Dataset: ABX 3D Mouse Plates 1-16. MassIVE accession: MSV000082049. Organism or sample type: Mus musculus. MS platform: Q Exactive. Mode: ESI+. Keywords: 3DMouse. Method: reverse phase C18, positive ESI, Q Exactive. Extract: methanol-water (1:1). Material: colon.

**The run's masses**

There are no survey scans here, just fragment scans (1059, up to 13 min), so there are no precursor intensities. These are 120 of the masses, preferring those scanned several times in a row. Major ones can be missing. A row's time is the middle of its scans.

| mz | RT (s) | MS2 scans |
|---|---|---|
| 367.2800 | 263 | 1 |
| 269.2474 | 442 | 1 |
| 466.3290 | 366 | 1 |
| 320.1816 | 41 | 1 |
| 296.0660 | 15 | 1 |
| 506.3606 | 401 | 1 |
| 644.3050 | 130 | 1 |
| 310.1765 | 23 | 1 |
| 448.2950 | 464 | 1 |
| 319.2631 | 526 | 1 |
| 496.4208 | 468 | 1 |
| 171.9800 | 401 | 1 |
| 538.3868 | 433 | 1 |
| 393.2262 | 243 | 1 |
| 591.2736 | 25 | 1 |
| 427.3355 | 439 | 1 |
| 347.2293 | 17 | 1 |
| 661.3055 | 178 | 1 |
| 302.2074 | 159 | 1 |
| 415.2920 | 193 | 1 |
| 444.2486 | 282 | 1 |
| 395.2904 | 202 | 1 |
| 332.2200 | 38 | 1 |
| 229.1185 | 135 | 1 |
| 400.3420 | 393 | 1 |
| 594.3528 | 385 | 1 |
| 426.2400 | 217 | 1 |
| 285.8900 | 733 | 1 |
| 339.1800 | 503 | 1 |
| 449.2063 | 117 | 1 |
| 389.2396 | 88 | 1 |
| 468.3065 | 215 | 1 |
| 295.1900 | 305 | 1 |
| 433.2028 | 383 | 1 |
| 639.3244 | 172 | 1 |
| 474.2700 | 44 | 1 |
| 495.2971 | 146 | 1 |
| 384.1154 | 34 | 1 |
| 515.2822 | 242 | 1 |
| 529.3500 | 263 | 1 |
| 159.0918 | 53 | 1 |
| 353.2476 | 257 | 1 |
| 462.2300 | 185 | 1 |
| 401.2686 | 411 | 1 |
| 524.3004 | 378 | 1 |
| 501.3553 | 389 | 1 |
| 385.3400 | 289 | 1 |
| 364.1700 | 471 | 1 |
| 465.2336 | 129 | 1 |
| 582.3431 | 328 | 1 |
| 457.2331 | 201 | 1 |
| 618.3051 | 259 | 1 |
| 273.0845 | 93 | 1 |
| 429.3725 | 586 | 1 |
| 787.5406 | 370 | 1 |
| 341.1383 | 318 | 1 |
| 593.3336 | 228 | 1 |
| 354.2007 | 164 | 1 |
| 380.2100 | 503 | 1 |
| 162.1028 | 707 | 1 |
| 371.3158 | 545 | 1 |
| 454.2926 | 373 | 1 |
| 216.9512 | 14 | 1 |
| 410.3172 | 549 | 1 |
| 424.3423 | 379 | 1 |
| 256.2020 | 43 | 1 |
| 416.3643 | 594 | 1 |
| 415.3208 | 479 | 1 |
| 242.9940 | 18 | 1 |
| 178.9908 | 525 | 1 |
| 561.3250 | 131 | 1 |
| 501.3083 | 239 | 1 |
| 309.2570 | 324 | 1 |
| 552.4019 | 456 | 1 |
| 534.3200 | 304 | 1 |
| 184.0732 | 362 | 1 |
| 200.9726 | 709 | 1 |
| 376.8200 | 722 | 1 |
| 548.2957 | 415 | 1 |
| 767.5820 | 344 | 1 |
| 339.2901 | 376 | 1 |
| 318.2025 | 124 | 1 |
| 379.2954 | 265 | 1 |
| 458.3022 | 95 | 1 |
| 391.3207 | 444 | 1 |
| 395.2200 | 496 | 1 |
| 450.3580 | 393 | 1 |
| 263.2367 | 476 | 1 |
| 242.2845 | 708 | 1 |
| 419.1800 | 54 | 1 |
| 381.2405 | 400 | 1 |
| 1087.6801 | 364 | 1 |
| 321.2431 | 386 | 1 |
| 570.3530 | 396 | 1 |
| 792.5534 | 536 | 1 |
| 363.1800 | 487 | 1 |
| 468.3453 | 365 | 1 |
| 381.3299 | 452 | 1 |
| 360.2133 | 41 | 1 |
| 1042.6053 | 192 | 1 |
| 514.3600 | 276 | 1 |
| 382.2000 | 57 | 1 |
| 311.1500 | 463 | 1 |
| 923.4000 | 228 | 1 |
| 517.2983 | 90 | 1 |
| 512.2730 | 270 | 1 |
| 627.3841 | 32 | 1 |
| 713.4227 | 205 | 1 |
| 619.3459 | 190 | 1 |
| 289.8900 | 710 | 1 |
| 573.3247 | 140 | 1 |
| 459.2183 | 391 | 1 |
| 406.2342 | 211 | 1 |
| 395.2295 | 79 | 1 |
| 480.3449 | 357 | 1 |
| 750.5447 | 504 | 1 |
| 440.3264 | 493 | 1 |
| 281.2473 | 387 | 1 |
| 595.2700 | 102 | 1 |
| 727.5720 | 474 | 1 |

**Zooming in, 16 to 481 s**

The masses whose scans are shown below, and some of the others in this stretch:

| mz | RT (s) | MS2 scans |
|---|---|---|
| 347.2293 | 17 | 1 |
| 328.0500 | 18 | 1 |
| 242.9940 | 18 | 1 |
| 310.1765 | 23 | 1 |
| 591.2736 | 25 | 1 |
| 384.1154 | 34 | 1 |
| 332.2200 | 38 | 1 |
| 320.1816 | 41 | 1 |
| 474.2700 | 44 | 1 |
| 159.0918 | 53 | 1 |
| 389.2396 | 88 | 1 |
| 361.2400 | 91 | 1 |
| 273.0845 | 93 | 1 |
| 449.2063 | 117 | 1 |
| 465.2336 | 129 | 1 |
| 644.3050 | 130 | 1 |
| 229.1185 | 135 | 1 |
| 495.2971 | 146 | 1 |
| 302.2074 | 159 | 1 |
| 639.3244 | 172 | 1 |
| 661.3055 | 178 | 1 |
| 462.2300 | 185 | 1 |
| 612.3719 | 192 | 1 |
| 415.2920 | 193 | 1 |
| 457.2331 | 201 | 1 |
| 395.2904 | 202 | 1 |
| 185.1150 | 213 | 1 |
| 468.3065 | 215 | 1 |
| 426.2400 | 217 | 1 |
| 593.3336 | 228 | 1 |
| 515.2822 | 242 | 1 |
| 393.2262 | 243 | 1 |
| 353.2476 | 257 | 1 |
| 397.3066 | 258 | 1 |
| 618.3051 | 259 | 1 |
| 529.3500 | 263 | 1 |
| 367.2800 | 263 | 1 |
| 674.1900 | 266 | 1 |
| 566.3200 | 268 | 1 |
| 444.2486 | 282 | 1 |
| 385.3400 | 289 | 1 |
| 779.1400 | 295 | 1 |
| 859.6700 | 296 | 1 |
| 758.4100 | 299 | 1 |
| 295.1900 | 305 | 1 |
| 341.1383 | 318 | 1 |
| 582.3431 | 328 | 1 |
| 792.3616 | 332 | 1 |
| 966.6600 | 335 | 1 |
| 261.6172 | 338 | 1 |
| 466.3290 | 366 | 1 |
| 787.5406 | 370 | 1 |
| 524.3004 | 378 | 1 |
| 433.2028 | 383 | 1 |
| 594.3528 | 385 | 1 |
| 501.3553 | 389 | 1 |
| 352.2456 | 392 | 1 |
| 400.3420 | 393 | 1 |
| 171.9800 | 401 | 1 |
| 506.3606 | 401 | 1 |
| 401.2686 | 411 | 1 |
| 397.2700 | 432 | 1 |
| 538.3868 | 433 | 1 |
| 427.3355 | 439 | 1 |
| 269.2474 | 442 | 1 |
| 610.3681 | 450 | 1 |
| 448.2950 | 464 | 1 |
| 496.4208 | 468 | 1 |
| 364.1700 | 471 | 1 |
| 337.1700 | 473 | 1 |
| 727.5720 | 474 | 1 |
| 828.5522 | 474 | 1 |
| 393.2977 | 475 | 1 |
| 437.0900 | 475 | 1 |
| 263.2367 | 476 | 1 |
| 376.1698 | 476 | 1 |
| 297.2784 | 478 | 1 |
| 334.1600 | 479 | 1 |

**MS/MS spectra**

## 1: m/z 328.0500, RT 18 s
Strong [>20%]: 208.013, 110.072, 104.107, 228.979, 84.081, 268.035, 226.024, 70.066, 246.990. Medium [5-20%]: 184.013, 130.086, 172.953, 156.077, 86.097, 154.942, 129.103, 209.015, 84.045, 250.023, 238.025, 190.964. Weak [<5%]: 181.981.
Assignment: Low-mass fragments fit 110.072 C5H8N3+, 104.107 C5H14NO+, 86.097 C5H12N+, 84.081 C5H10N+, 84.045 C4H6NO+, 70.066 C4H8N+. Possible markers: 110.072 (histidine immonium), 104.107 (choline), 84.081 (lysine or pipecolate immonium).

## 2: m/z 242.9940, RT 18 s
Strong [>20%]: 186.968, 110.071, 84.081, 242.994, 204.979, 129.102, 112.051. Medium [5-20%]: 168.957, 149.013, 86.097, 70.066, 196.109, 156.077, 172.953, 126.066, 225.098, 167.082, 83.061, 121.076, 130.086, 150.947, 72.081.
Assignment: No annotation.

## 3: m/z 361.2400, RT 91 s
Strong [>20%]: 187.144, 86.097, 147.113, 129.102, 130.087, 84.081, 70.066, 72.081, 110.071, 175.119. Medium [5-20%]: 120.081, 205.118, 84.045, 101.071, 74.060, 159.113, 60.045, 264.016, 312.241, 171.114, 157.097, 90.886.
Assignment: Low-mass fragments fit 157.097 C7H13N2O2+, 147.113 C6H15N2O2+, 130.087 C6H12NO2+, 129.102 C6H13N2O+, 120.081 C8H10N+, 110.071 C5H8N3+, 101.071 C4H9N2O+, 86.097 C5H12N+, 84.081 C5H10N+, 84.045 C4H6NO+, 74.060 C3H8NO+, 72.081 C4H10N+, 70.066 C4H8N+, 60.045 C2H6NO+. Possible markers: 110.071 (histidine immonium), 86.097 (leucine or isoleucine immonium), 84.081 (lysine or pipecolate immonium).

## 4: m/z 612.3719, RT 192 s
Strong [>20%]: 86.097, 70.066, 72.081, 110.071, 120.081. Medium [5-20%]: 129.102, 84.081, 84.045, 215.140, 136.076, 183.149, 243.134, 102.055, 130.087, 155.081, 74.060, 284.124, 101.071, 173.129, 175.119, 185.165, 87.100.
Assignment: Best ion formula, uncertain: C28H50N7O8+. This scan alone may not settle the call.
Assigned peaks: 70.066: C4H8N+; 72.081: C4H10N+; 74.060: C3H8NO+; 84.045: C4H6NO+; 84.081: C5H10N+; 86.097: C5H12N+; 101.071: C4H9N2O+; 102.055: C4H8NO2+; 110.071: C5H8N3+; 120.081: C8H10N+; 129.102: C6H13N2O+; 130.087: C6H12NO2+; 136.076: C8H10NO+; 155.081: C7H11N2O2+; 173.129: C8H17N2O2+; 175.119: C6H15N4O2+; 183.149: C10H19N2O+; 185.165: C10H21N2O+; 215.140: C10H19N2O3+; 243.134: C11H19N2O4+; 284.124: C12H18N3O5+

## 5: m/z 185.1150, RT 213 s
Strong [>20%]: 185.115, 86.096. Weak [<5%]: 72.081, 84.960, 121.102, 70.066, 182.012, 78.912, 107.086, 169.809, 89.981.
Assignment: Unassigned.

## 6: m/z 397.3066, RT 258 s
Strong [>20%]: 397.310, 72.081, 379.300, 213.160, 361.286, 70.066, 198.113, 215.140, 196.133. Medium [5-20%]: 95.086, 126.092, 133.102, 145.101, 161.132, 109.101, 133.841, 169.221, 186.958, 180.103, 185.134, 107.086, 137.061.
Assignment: Best ion formula, uncertain: C22H41N2O4+. This ion alone may not settle the call.
Assigned peaks: 70.066: C4H8N+; 72.081: C4H10N+; 95.086: C7H11+; 107.086: C8H11+; 109.101: C8H13+; 126.092: C7H12NO+; 133.102: C10H13+; 137.061: C8H9O2+; 145.101: C11H13+; 161.132: C12H17+; 180.103: C10H14NO2+; 196.133: C11H18NO2+; 198.113: C10H16NO3+ (loss of C12H25NO); 213.160: C11H21N2O2+ (loss of C11H20O2); 215.140: C10H19N2O3+ (loss of C12H22O); 361.286: C22H37N2O2+ (loss of 2 H2O); 397.310: C22H41N2O4+ precursor

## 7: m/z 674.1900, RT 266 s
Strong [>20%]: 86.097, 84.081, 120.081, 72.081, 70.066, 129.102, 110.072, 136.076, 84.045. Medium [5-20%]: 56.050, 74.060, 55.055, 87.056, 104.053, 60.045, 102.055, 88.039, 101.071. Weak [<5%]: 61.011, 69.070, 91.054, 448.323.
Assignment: Low-mass fragments fit 136.076 C8H10NO+, 129.102 C6H13N2O+, 120.081 C8H10N+, 110.072 C5H8N3+, 102.055 C4H8NO2+, 101.071 C4H9N2O+, 88.039 C3H6NO2+, 87.056 C3H7N2O+, 86.097 C5H12N+, 84.081 C5H10N+, 84.045 C4H6NO+, 74.060 C3H8NO+, 72.081 C4H10N+, 70.066 C4H8N+, 60.045 C2H6NO+, 56.050 C3H6N+, 55.055 C4H7+. Possible markers: 136.076 (tyrosine immonium), 120.081 (phenylalanine immonium), 110.072 (histidine immonium).

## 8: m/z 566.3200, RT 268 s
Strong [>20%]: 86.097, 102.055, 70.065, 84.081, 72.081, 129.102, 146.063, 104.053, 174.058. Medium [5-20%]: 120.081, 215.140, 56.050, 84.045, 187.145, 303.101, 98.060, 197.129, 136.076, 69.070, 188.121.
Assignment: Low-mass fragments fit 136.076 C8H10NO+, 129.102 C6H13N2O+, 120.081 C8H10N+, 102.055 C4H8NO2+, 98.060 C5H8NO+, 86.097 C5H12N+, 84.081 C5H10N+, 84.045 C4H6NO+, 72.081 C4H10N+, 70.065 C4H8N+, 69.070 C5H9+, 56.050 C3H6N+. Possible markers: 120.081 (phenylalanine immonium), 86.097 (leucine or isoleucine immonium), 84.081 (lysine or pipecolate immonium).

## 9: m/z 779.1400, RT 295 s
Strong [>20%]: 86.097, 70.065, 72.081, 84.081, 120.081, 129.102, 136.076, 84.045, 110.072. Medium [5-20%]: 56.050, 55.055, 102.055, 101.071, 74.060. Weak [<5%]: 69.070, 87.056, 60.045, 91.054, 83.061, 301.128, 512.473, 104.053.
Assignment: Low-mass fragments fit 136.076 C8H10NO+, 129.102 C6H13N2O+, 120.081 C8H10N+, 110.072 C5H8N3+, 102.055 C4H8NO2+, 101.071 C4H9N2O+, 86.097 C5H12N+, 84.081 C5H10N+, 84.045 C4H6NO+, 74.060 C3H8NO+, 72.081 C4H10N+, 70.065 C4H8N+, 56.050 C3H6N+, 55.055 C4H7+. Possible markers: 136.076 (tyrosine immonium), 120.081 (phenylalanine immonium), 110.072 (histidine immonium).

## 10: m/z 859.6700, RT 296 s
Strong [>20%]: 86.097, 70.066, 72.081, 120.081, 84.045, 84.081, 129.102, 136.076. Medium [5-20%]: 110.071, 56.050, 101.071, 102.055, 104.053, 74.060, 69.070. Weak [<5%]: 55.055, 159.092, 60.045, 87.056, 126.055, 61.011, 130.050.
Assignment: Low-mass fragments fit 136.076 C8H10NO+, 129.102 C6H13N2O+, 120.081 C8H10N+, 110.071 C5H8N3+, 102.055 C4H8NO2+, 101.071 C4H9N2O+, 86.097 C5H12N+, 84.081 C5H10N+, 84.045 C4H6NO+, 74.060 C3H8NO+, 72.081 C4H10N+, 70.066 C4H8N+, 69.070 C5H9+, 56.050 C3H6N+. Possible markers: 136.076 (tyrosine immonium), 120.081 (phenylalanine immonium), 110.071 (histidine immonium).

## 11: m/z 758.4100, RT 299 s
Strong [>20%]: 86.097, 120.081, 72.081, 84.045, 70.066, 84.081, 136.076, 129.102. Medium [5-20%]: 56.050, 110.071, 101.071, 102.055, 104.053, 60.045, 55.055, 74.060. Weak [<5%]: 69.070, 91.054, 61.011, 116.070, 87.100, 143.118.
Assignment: Low-mass fragments fit 136.076 C8H10NO+, 129.102 C6H13N2O+, 120.081 C8H10N+, 110.071 C5H8N3+, 102.055 C4H8NO2+, 101.071 C4H9N2O+, 86.097 C5H12N+, 84.081 C5H10N+, 84.045 C4H6NO+, 74.060 C3H8NO+, 72.081 C4H10N+, 70.066 C4H8N+, 60.045 C2H6NO+, 56.050 C3H6N+, 55.055 C4H7+. Possible markers: 136.076 (tyrosine immonium), 120.081 (phenylalanine immonium), 110.071 (histidine immonium).

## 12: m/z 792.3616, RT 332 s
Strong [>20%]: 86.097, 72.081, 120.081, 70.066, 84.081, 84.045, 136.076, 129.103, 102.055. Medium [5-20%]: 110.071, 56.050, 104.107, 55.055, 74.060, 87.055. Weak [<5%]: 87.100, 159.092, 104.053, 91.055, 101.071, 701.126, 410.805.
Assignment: Low-mass fragments fit 136.076 C8H10NO+, 129.103 C6H13N2O+, 120.081 C8H10N+, 110.071 C5H8N3+, 104.107 C5H14NO+, 102.055 C4H8NO2+, 87.055 C3H7N2O+, 86.097 C5H12N+, 84.081 C5H10N+, 84.045 C4H6NO+, 74.060 C3H8NO+, 72.081 C4H10N+, 70.066 C4H8N+, 56.050 C3H6N+, 55.055 C4H7+. Possible markers: 136.076 (tyrosine immonium), 120.081 (phenylalanine immonium), 110.071 (histidine immonium).

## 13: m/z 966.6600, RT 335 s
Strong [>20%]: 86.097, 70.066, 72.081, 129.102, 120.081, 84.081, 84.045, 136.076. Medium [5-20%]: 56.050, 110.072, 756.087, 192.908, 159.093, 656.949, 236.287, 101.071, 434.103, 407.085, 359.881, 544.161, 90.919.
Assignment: Low-mass fragments fit 136.076 C8H10NO+, 129.102 C6H13N2O+, 120.081 C8H10N+, 101.071 C4H9N2O+, 86.097 C5H12N+, 84.081 C5H10N+, 84.045 C4H6NO+, 72.081 C4H10N+, 70.066 C4H8N+, 56.050 C3H6N+. Possible markers: 136.076 (tyrosine immonium), 120.081 (phenylalanine immonium), 86.097 (leucine or isoleucine immonium).

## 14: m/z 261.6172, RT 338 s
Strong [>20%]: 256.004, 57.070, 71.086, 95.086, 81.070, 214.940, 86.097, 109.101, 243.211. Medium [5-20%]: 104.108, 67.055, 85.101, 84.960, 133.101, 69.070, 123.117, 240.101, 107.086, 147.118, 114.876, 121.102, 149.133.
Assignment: Low-mass fragments fit 57.070 C4H9+.

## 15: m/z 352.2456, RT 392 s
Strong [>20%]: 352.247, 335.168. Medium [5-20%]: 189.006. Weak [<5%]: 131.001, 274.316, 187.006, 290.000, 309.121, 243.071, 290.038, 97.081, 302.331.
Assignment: Composition C18H35NNaO4+; not identified further. This ion alone may not settle the call.

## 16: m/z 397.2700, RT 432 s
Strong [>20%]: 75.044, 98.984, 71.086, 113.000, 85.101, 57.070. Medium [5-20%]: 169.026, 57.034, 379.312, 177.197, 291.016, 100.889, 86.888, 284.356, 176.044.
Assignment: Likely the lipid LPA O-16:0 (C19H41O6P, [M+H]+).
Assigned peaks: 57.034: C3H5O+; 57.070: C4H9+; 71.086: C5H11+; 75.044: C3H7O2+; 85.101: C6H13+; 98.984: H4O4P+; 113.000: CH6O4P+; 169.026: C4H10O5P+

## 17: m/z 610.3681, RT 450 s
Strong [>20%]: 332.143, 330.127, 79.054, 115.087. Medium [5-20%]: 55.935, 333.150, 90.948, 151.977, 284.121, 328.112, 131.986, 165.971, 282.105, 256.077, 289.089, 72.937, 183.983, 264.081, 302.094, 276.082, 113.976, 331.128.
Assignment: Low-mass fragments fit 115.087 C5H11N2O+, 79.054 C6H7+.

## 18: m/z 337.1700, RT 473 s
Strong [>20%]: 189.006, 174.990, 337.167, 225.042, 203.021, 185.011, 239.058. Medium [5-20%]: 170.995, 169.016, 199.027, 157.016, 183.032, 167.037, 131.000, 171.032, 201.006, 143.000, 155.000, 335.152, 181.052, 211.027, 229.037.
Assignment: Likely nickel adduct ion: NiC15H35O2S+.

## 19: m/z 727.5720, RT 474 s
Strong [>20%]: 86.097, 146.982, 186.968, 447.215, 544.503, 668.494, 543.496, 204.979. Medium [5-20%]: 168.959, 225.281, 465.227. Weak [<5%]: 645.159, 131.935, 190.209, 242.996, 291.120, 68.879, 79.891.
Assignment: C39H81N2NaO6P+; most likely C39H81N2O6P as [M+Na]+. No structure assigned. This scan alone may not settle the call.
Assigned peaks: 86.097: C5H12N+; 146.982: C2H5NaO4P+

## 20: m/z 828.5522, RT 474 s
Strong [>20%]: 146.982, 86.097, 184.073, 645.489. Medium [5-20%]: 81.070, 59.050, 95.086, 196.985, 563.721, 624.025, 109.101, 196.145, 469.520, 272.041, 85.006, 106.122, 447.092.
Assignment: Likely the lipid PC 38:6 (C46H80NO8P, [M+Na]+).
Assigned peaks: 59.050: C3H7O+; 81.070: C6H9+; 86.097: C5H12N+; 95.086: C7H11+; 109.101: C8H13+; 146.982: C2H5NaO4P+; 645.489: C43H65O4+

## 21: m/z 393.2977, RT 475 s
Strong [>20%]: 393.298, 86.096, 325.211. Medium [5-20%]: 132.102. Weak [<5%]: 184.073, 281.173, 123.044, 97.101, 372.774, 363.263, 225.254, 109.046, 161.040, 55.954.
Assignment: Low-mass fragments fit 132.102 C6H14NO2+, 123.044 C7H7O2+, 97.101 C7H13+, 86.096 C5H12N+.

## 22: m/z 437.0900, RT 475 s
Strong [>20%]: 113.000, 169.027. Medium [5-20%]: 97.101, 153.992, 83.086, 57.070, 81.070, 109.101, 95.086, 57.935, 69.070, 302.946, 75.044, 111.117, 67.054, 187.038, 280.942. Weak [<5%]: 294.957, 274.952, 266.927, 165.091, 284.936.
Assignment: Low-mass fragments fit 111.117 C8H15+, 109.101 C8H13+, 97.101 C7H13+, 95.086 C7H11+, 83.086 C6H11+, 81.070 C6H9+, 75.044 C3H7O2+, 69.070 C5H9+, 67.054 C5H7+, 57.070 C4H9+.

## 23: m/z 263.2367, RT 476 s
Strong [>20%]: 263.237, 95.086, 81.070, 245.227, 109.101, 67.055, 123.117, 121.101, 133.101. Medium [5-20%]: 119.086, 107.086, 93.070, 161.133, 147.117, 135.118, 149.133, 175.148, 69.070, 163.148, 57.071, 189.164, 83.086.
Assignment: Composition C18H31O+; not identified further. Class: Fatty Acyls.
Assigned peaks: 57.071: C4H9+; 67.055: C5H7+ (loss of C13H24O); 69.070: C5H9+ (loss of C13H22O); 81.070: C6H9+ (loss of C12H22O); 83.086: C6H11+ (loss of C12H20O); 93.070: C7H9+ (loss of C11H22O); 95.086: C7H11+ (loss of C11H20O); 107.086: C8H11+ (loss of C10H20O); 109.101: C8H13+ (loss of C10H18O); 119.086: C9H11+ (loss of C9H20O); 121.101: C9H13+ (loss of C9H18O); 123.117: C9H15+ (loss of C9H16O); 133.101: C10H13+ (loss of C8H18O); 135.118: C10H15+ (loss of C8H16O); 147.117: C11H15+ (loss of C7H16O); 149.133: C11H17+ (loss of C7H14O); 161.133: C12H17+ (loss of C6H14O); 163.148: C12H19+ (loss of C6H12O); 175.148: C13H19+ (loss of C5H12O); 189.164: C14H21+ (loss of C4H10O); 245.227: C18H29+ (loss of H2O); 263.237: C18H31O+ precursor

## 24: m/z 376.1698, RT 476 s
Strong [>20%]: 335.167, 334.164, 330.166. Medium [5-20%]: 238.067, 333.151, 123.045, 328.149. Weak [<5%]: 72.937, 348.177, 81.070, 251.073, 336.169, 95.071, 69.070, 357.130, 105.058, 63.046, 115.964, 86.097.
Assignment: Candidate ion formulas, none certain: C19H26N3O3S+, score 0.20. Mass differences fit CH2O2 to 330.166. Low-mass fragments fit 123.045 C7H7O2+.

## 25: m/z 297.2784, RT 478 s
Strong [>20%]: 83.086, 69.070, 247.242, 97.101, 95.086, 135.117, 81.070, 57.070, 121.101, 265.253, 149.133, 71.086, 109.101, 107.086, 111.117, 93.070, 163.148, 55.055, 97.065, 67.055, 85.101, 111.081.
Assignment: Tentatively the lipid FA 18:1 methyl ester (C19H36O2, [M+H]+).
Assigned peaks: 55.055: C4H7+; 57.070: C4H9+; 67.055: C5H7+; 69.070: C5H9+; 71.086: C5H11+; 81.070: C6H9+; 83.086: C6H11+; 85.101: C6H13+; 93.070: C7H9+; 95.086: C7H11+; 97.065: C6H9O+; 97.101: C7H13+; 107.086: C8H11+; 109.101: C8H13+ (loss of C11H24O2); 111.081: C7H11O+ (loss of C12H26O); 111.117: C8H15+ (loss of C11H22O2); 121.101: C9H13+; 135.117: C10H15+; 149.133: C11H17+; 163.148: C12H19+; 247.242: C18H31+; 265.253: C18H33O+ (loss of CH4O)

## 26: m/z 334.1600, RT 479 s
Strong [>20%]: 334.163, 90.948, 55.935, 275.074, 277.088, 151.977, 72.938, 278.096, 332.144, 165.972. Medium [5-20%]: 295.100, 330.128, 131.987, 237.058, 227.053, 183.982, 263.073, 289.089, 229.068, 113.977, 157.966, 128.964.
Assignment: Likely iron adduct ion: FeC15H33NOCl+.

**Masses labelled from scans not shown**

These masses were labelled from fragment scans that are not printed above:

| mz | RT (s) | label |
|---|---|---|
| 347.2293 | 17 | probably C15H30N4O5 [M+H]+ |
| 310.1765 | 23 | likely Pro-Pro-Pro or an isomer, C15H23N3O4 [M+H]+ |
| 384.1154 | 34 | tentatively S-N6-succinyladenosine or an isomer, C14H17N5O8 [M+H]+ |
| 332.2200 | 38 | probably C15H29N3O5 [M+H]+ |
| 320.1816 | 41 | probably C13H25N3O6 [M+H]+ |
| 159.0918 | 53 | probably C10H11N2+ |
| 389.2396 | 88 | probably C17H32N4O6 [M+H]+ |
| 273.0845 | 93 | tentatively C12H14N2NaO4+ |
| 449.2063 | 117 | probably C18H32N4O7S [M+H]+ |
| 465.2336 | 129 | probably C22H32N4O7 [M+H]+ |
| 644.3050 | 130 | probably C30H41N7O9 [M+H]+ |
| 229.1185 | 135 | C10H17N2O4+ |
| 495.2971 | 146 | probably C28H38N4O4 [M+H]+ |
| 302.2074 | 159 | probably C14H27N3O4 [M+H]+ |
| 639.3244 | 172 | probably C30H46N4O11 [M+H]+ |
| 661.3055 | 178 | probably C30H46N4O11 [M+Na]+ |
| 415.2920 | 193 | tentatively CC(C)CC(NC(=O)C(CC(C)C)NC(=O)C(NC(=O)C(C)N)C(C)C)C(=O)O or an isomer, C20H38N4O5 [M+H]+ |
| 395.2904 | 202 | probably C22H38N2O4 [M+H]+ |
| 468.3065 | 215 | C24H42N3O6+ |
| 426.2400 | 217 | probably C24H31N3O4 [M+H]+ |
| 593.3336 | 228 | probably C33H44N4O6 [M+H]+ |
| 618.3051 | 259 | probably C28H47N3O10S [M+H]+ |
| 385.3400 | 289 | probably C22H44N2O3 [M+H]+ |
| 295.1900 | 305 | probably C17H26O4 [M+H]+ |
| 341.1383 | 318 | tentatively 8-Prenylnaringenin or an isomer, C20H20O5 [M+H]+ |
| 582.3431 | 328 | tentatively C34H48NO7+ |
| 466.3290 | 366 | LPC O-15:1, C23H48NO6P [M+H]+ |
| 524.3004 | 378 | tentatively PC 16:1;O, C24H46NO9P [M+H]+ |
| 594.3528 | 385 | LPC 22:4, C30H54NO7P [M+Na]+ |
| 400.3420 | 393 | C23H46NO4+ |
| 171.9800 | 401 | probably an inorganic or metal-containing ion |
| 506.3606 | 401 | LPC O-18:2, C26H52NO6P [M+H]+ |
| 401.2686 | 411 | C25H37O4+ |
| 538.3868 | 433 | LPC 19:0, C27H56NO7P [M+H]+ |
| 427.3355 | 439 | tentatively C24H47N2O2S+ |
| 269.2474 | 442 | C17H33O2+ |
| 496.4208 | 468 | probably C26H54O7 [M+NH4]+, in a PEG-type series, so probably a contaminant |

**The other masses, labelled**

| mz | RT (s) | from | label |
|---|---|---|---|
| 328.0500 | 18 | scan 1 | no label |
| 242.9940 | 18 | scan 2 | no label |
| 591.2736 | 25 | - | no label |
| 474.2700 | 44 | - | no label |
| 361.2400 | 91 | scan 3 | no label |
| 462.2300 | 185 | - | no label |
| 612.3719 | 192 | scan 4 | tentatively C28H50N7O8+ |
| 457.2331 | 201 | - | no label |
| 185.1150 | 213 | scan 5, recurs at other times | no label (perhaps background, or a peak's tail) |
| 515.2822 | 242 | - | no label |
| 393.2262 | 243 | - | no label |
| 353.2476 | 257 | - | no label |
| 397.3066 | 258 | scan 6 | tentatively C22H41N2O4+ |
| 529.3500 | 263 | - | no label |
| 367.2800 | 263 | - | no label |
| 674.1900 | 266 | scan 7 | no label |
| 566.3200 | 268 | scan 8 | no label |
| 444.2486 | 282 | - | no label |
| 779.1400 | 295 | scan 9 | no label |
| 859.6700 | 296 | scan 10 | no label |
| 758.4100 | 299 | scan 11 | no label |
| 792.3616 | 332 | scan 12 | no label |
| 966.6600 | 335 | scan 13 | no label |
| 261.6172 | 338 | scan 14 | no label |
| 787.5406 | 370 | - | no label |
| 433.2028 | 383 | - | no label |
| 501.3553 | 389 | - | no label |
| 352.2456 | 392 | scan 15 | probably C18H35NNaO4+ |
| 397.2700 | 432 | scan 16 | likely LPA O-16:0, C19H41O6P [M+H]+ |
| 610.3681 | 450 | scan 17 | no label |
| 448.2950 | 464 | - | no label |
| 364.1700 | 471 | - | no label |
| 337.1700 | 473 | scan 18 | probably a nickel adduct ion |
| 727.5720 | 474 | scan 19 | probably C39H81N2O6P [M+Na]+ |
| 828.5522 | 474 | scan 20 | likely PC 38:6, C46H80NO8P [M+Na]+ |
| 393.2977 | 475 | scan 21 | no label |
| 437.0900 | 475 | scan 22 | no label |
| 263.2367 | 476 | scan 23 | C18H31O+ |
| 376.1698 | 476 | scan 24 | no label |
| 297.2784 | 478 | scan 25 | tentatively FA 18:1 methyl ester, C19H36O2 [M+H]+ |
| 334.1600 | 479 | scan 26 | probably an iron adduct ion |